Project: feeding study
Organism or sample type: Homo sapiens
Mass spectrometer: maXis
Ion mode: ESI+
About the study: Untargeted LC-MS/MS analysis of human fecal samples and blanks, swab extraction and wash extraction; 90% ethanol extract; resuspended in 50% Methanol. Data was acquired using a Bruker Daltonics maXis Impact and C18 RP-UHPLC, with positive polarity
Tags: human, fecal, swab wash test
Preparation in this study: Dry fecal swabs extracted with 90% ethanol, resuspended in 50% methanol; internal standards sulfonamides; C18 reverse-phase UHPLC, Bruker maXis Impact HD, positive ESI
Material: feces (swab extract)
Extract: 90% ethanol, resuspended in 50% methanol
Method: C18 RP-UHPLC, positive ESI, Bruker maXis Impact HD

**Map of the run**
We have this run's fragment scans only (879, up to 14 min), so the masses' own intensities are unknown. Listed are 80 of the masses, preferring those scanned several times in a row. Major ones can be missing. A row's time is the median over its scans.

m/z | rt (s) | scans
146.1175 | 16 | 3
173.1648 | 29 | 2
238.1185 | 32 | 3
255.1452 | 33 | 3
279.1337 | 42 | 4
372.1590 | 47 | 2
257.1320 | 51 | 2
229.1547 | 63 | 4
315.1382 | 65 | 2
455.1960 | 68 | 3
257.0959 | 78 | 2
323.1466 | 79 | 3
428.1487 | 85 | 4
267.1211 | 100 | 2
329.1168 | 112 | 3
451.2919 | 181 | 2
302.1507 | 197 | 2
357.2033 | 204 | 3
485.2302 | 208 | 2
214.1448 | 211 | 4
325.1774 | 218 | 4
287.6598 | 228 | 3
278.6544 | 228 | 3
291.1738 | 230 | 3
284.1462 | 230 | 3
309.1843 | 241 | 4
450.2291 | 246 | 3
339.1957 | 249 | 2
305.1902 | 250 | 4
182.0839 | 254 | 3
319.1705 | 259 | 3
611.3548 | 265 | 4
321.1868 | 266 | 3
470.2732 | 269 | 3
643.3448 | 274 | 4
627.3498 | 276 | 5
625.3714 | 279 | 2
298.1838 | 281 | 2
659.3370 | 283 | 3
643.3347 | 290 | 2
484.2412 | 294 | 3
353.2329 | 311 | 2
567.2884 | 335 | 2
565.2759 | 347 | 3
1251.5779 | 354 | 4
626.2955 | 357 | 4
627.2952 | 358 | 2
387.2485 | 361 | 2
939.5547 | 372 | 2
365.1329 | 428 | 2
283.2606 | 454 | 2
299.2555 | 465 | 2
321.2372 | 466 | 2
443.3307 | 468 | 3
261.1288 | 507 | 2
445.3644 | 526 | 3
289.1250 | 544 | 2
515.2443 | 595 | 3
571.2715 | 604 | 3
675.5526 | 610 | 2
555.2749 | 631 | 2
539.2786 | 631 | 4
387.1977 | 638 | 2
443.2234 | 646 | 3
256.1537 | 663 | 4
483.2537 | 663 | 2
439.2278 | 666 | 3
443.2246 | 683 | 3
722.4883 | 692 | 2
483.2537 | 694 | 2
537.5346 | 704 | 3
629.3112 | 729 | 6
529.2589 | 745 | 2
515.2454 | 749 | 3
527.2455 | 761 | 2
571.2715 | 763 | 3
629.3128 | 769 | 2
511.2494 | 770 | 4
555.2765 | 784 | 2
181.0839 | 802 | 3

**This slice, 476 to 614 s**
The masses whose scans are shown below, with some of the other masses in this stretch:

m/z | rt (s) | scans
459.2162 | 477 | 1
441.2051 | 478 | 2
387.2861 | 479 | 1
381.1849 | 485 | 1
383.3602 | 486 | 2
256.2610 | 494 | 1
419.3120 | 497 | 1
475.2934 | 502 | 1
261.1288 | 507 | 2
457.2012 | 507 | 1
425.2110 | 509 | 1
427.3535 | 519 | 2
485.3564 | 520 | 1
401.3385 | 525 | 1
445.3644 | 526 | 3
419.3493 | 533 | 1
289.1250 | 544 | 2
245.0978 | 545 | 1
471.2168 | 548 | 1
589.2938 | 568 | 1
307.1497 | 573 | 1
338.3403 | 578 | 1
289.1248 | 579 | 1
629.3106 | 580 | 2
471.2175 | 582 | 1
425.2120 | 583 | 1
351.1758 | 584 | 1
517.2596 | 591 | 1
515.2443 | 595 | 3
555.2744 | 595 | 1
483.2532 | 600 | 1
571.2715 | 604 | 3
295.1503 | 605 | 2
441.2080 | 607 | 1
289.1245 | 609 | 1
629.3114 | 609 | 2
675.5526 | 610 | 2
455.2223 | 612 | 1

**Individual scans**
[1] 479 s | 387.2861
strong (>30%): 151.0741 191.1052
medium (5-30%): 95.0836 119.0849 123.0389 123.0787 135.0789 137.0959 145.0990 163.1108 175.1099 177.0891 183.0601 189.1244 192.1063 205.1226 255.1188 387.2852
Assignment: Tentative composition C25H39O3+.
Assigned peaks:
  387.2852: C25H39O3+ (precursor)
  205.1226: C13H17O2+
  191.1052: C12H15O2+
  177.0891: C11H13O2+
  175.1099: C12H15O+
  163.1108: C11H15O+
  151.0741: C9H11O2+
  145.0990: C11H13+
  137.0959: C9H13O+
  135.0789: C9H11O+
  119.0849: C9H11+
  95.0836: C7H11+
Possible structures (probability):
  11'-Carboxy-gamma-chromanol, Cc1c(O)cc2c(c1C)OC(C)(CCCC(C)CCCC(C)CCC(=O)O)CC2 as [M+H-H2O]+, p=0.11
  CCCCCCCC=CCC1(C)CCc2c(C)c(OC(C)=O)c(C)c(C)c2O1 as [M+H]+, p=0.10
  CC(=O)C(C)CCCC(C)=CCCC1(C)CCc2c(C)c(O)c(C)c(C)c2O1 as [M+H]+, p=0.06
  none of these, p=0.73

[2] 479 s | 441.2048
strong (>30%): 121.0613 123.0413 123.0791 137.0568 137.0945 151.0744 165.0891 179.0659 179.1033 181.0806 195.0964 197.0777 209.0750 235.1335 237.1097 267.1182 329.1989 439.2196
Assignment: Tentative composition C20H34NaO9+. This scan alone may not settle the call.
Assigned peaks:
  329.1989: C17H29O6+
  267.1182: C12H20NaO5+
  235.1335: C14H19O3+
  197.0777: C8H14NaO4+
  195.0964: C9H16NaO3+
  179.1033: C9H16NaO2+
  179.0659: C8H12NaO3+
  137.0568: C6H10NaO2+
  123.0413: C5H8NaO2+
  121.0613: C6H10NaO+

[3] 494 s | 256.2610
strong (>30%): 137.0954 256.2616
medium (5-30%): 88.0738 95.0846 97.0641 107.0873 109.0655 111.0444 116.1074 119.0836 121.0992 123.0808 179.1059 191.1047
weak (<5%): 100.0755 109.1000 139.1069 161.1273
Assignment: Tentative composition C16H34NO+. This scan alone may not settle the call.

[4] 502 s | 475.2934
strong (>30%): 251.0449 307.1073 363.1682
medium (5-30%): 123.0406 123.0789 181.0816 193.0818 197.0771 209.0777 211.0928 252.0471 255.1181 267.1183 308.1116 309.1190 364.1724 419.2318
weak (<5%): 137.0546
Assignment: [M+H]+ of C28H43O4P; best candidate, uncertain: bis(2,4-ditert-butylphenyl) hydrogen phosphate, CC(C)(C)c1ccc(OP(=O)(O)Oc2ccc(C(C)(C)C)cc2C(C)(C)C)c(C(C)(C)C)c1. Class: Organic phosphoric acids and derivatives.
Assigned peaks:
  419.2318: C24H36O4P+
  363.1682: C20H28O4P+
  307.1073: C16H20O4P+
  255.1181: C20H15+
  251.0449: C12H12O4P+
Possible structures for C28H43O4P [M+H]+ (probability):
  bis(2,4-ditert-butylphenyl) hydrogen phosphate, CC(C)(C)c1ccc(OP(=O)(O)Oc2ccc(C(C)(C)C)cc2C(C)(C)C)c(C(C)(C)C)c1, p=0.68
  none of these, p=0.32

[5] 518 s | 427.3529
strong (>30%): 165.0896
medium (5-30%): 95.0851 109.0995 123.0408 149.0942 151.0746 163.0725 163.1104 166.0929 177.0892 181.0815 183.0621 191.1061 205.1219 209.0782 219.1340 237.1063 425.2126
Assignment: Tentative composition C29H47O2+.
Assigned peaks:
  205.1219: C13H17O2+
  191.1061: C12H15O2+
  177.0892: C11H13O2+
  165.0896: C10H13O2+
  163.1104: C11H15O+
  151.0746: C9H11O2+
  149.0942: C10H13O+
  109.0995: C8H13+
  95.0851: C7H11+
Possible structures (probability):
  CC(C)=CCCC(C)=CCCC(C)CCCC1(C)CCc2c(C)c(O)c(C)c(C)c2O1 as [M+H]+, p=0.20
  Cc1c(C)c2c(c(C=O)c1O)CCC(C)(CCCC(C)CCCC(C)CCCC(C)C)O2 as [M+H-H2O]+, p=0.11
  none of these, p=0.69

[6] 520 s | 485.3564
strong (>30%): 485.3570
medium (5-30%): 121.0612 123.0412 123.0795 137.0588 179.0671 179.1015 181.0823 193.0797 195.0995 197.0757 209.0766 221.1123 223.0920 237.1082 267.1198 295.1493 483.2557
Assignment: Tentative composition C31H49O4+. This scan alone may not settle the call. Much of the strong signal is not assigned to this ion.

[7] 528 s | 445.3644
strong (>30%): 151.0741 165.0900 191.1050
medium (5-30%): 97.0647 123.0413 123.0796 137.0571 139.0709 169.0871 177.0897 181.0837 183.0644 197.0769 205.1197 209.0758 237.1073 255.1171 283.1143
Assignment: Tentative composition C29H49O3+. This scan alone may not settle the call.
Assigned peaks:
  205.1197: C13H17O2+
  191.1050: C12H15O2+
  181.0837: C10H13O3+
  177.0897: C11H13O2+
  169.0871: C9H13O3+
  165.0900: C10H13O2+
  151.0741: C9H11O2+
  97.0647: C6H9O+

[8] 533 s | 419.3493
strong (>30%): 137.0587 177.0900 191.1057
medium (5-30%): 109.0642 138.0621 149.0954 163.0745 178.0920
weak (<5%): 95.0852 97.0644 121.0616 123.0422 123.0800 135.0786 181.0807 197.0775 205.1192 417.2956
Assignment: [M+H]+ of C27H46O3; a weak lead is Cc1cc(O)cc2c1OC(C)(CCCC(C)CCCC(C)CCCC(C)CO)CC2 or something close to it. Class: Prenol lipids.
Assigned peaks:
  191.1057: C12H15O2+
  177.0900: C11H13O2+
  163.0745: C10H11O2+
  149.0954: C10H13O+
  137.0587: C8H9O2+
  109.0642: C7H9O+
  97.0644: C6H9O+
Possible structures for C27H46O3 [M+H]+ (probability):
  Cc1cc(O)cc2c1OC(C)(CCCC(C)CCCC(C)CCCC(C)CO)CC2, p=0.43
  none of these, p=0.57

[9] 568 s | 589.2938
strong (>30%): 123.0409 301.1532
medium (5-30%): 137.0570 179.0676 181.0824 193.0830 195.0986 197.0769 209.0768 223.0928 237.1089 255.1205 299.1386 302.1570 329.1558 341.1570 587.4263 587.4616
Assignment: Tentative composition C33H41N4O6+. This scan alone may not settle the call.
Assigned peaks:
  329.1558: C23H21O2+
  299.1386: C17H19N2O3+
  223.0928: C7H15N2O6+
  209.0768: C6H13N2O6+
  197.0769: C5H13N2O6+
  195.0986: C6H15N2O5+
  193.0830: C6H13N2O5+
  181.0824: C5H13N2O5+
  179.0676: C5H11N2O5+
  137.0570: C3H9N2O4+
  123.0409: C2H7N2O4+
Possible structures for C33H40N4O6 [M+H]+ (probability):
  CCC1=C(C)C(=Cc2[nH]c(Cc3[nH]c(C=C4NC(=O)C(CC)=C4C)c(C)c3CCC(=O)O)c(CCC(=O)O)c2C)NC1=O, p=0.16
  CCC1=C(C)C(=Cc2[nH]c(Cc3[nH]c(C=C4NC(=O)C(C)=C4CC)c(C)c3CCC(=O)O)c(CCC(=O)O)c2C)NC1=O, p=0.12
  CCC1=C(C)C(=O)N=C1Cc1[nH]c(Cc2[nH]c(CC3=NC(=O)C(C)=C3CC)c(C)c2CCC(=O)O)c(CCC(=O)O)c1C, p=0.04
  none of these, p=0.68

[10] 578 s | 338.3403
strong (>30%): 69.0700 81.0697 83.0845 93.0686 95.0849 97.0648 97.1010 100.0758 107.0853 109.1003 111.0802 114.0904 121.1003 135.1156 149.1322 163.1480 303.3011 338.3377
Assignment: C22H44NO+; most likely C22H43NO as [M+H]+. No structure assigned. Class: Fatty Acyls.
Assigned peaks:
  338.3377: C22H44NO+ (precursor)
  303.3011: C22H39+
  163.1480: C12H19+
  149.1322: C11H17+
  135.1156: C10H15+
  121.1003: C9H13+
  114.0904: C6H12NO+
  111.0802: C7H11O+
  109.1003: C8H13+
  107.0853: C8H11+
  100.0758: C5H10NO+
  97.1010: C7H13+
  97.0648: C6H9O+
  95.0849: C7H11+
  93.0686: C7H9+
  83.0845: C6H11+
  81.0697: C6H9+
  69.0700: C5H9+

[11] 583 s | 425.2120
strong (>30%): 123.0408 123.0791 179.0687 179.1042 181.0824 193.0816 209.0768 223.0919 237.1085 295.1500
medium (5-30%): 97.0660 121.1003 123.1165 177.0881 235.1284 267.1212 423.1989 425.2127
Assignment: C20H34NaO8+; most likely C20H34O8 as [M+Na]+. No structure assigned.
Assigned peaks:
  425.2127: C20H34NaO8+ (precursor)
  237.1085: C11H18NaO4+
  235.1284: C12H20NaO3+
  223.0919: C10H16NaO4+
  209.0768: C9H14NaO4+
  193.0816: C9H14NaO3+
  181.0824: C8H14NaO3+
  177.0881: C9H14NaO2+
  123.1165: C9H15+
  123.0408: C5H8NaO2+
  97.0660: C6H9O+

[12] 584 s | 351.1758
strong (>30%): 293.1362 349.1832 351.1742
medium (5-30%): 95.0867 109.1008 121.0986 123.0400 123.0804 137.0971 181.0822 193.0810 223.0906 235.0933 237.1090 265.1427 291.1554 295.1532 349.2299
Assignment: Tentative composition C17H28NaO6+. This scan alone may not settle the call.
Assigned peaks:
  351.1742: C17H28NaO6+ (precursor)
  291.1554: C15H24NaO4+
  235.0933: C11H16NaO4+
  193.0810: C9H14NaO3+
  181.0822: C8H14NaO3+
  137.0971: C9H13O+
  123.0400: C5H8NaO2+
  109.1008: C8H13+
  95.0867: C7H11+

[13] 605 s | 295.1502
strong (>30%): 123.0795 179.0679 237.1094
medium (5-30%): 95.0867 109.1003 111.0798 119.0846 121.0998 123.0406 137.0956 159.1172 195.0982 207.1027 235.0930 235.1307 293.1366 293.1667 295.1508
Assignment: Tentative composition C14H24NaO5+. This scan alone may not settle the call.
Assigned peaks:
  295.1508: C14H24NaO5+ (precursor)
  235.1307: C12H20NaO3+
  235.0930: C11H16NaO4+
  207.1027: C12H15O3+
  195.0982: C9H16NaO3+
  179.0679: C8H12NaO3+
  159.1172: C12H15+
  137.0956: C9H13O+
  123.0406: C5H8NaO2+
  111.0798: C7H11O+
  95.0867: C7H11+

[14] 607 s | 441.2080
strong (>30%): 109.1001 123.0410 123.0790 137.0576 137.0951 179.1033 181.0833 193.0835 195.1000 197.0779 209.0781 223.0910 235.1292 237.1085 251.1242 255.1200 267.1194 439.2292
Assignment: Tentative composition C20H34NaO9+. This scan alone may not settle the call.
Assigned peaks:
  237.1085: C11H18NaO4+
  235.1292: C12H20NaO3+
  223.0910: C10H16NaO4+
  197.0779: C8H14NaO4+
  179.1033: C9H16NaO2+
  123.0410: C5H8NaO2+

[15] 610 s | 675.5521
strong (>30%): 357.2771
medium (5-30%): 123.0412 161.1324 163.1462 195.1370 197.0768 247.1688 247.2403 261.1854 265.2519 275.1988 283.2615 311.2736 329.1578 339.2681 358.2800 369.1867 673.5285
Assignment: C42H75O6+; most likely C42H74O6 as [M+H]+. No structure assigned. Class: Steroids and steroid derivatives.
Assigned peaks:
  357.2771: C24H37O2+
  339.2681: C24H35O+
  311.2736: C23H35+
  283.2615: C18H35O2+
  275.1988: C18H27O2+
  265.2519: C18H33O+
  261.1854: C17H25O2+
  247.2403: C18H31+
  247.1688: C16H23O2+
  195.1370: C12H19O2+
  163.1462: C12H19+
  161.1324: C12H17+
Possible structures for C42H74O6 [M+H]+ (probability):
  CCCCCCC(O)CCCCCCCCCCC(=O)OC1CCC2(C)C(CCC3C2CC(O)C2(C)C(C(C)CCC(=O)O)CCC32)C1 (in silico), p=0.08
  CCCCCCC(O)CCCCCCCCCCC(=O)OC1CCC2(C)C(C1)CC(O)C1C2CCC2(C)C(C(C)CCC(=O)O)CCC12 (in silico), p=0.06
  none of these, p=0.86

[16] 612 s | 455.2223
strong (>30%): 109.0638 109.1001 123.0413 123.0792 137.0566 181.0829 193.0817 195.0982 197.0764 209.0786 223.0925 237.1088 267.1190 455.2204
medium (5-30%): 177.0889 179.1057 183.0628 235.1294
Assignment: Tentative composition C21H36NaO9+. This scan alone may not settle the call.
Assigned peaks:
  455.2204: C21H36NaO9+ (precursor)
  235.1294: C12H20NaO3+
  223.0925: C10H16NaO4+
  197.0764: C8H14NaO4+
  195.0982: C9H16NaO3+
  193.0817: C9H14NaO3+
  181.0829: C8H14NaO3+
  137.0566: C6H10NaO2+
  123.0413: C5H8NaO2+

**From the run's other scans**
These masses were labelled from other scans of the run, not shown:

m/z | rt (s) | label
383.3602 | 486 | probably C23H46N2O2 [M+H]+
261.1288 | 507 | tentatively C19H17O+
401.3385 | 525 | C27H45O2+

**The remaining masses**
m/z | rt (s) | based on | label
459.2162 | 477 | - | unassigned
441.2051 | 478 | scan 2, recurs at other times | tentatively C20H34NaO9+ (perhaps background, or a peak's tail)
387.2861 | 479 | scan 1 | tentatively C25H39O3+
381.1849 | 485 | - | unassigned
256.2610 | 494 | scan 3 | tentatively C16H34NO+
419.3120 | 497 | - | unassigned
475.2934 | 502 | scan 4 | tentatively bis(2,4-ditert-butylphenyl) hydrogen phosphate, C28H43O4P [M+H]+, usually a lab contaminant
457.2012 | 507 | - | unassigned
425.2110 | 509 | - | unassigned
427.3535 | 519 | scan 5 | tentatively C29H47O2+
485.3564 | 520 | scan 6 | tentatively C31H49O4+ (the spectrum may be mixed)
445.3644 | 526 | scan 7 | tentatively C29H49O3+
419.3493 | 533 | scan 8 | tentatively Cc1cc(O)cc2c1OC(C)(CCCC(C)CCCC(C)CCCC(C)CO)CC2 or an isomer, C27H46O3 [M+H]+
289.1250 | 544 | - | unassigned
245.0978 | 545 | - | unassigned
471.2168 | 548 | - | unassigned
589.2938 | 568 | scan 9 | tentatively C33H41N4O6+
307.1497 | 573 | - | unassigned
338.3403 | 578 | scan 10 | probably C22H43NO [M+H]+
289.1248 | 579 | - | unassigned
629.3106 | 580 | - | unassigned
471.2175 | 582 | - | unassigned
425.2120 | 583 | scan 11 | probably C20H34O8 [M+Na]+
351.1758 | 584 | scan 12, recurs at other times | tentatively C17H28NaO6+ (perhaps background, or a peak's tail)
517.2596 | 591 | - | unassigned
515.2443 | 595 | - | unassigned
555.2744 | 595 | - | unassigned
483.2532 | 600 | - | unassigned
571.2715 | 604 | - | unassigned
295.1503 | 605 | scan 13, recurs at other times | tentatively C14H24NaO5+ (perhaps background, or a peak's tail)
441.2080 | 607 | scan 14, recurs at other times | tentatively C20H34NaO9+ (perhaps background, or a peak's tail)
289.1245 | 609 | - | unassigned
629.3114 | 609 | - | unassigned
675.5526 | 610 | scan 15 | probably C42H74O6 [M+H]+
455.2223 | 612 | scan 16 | tentatively C21H36NaO9+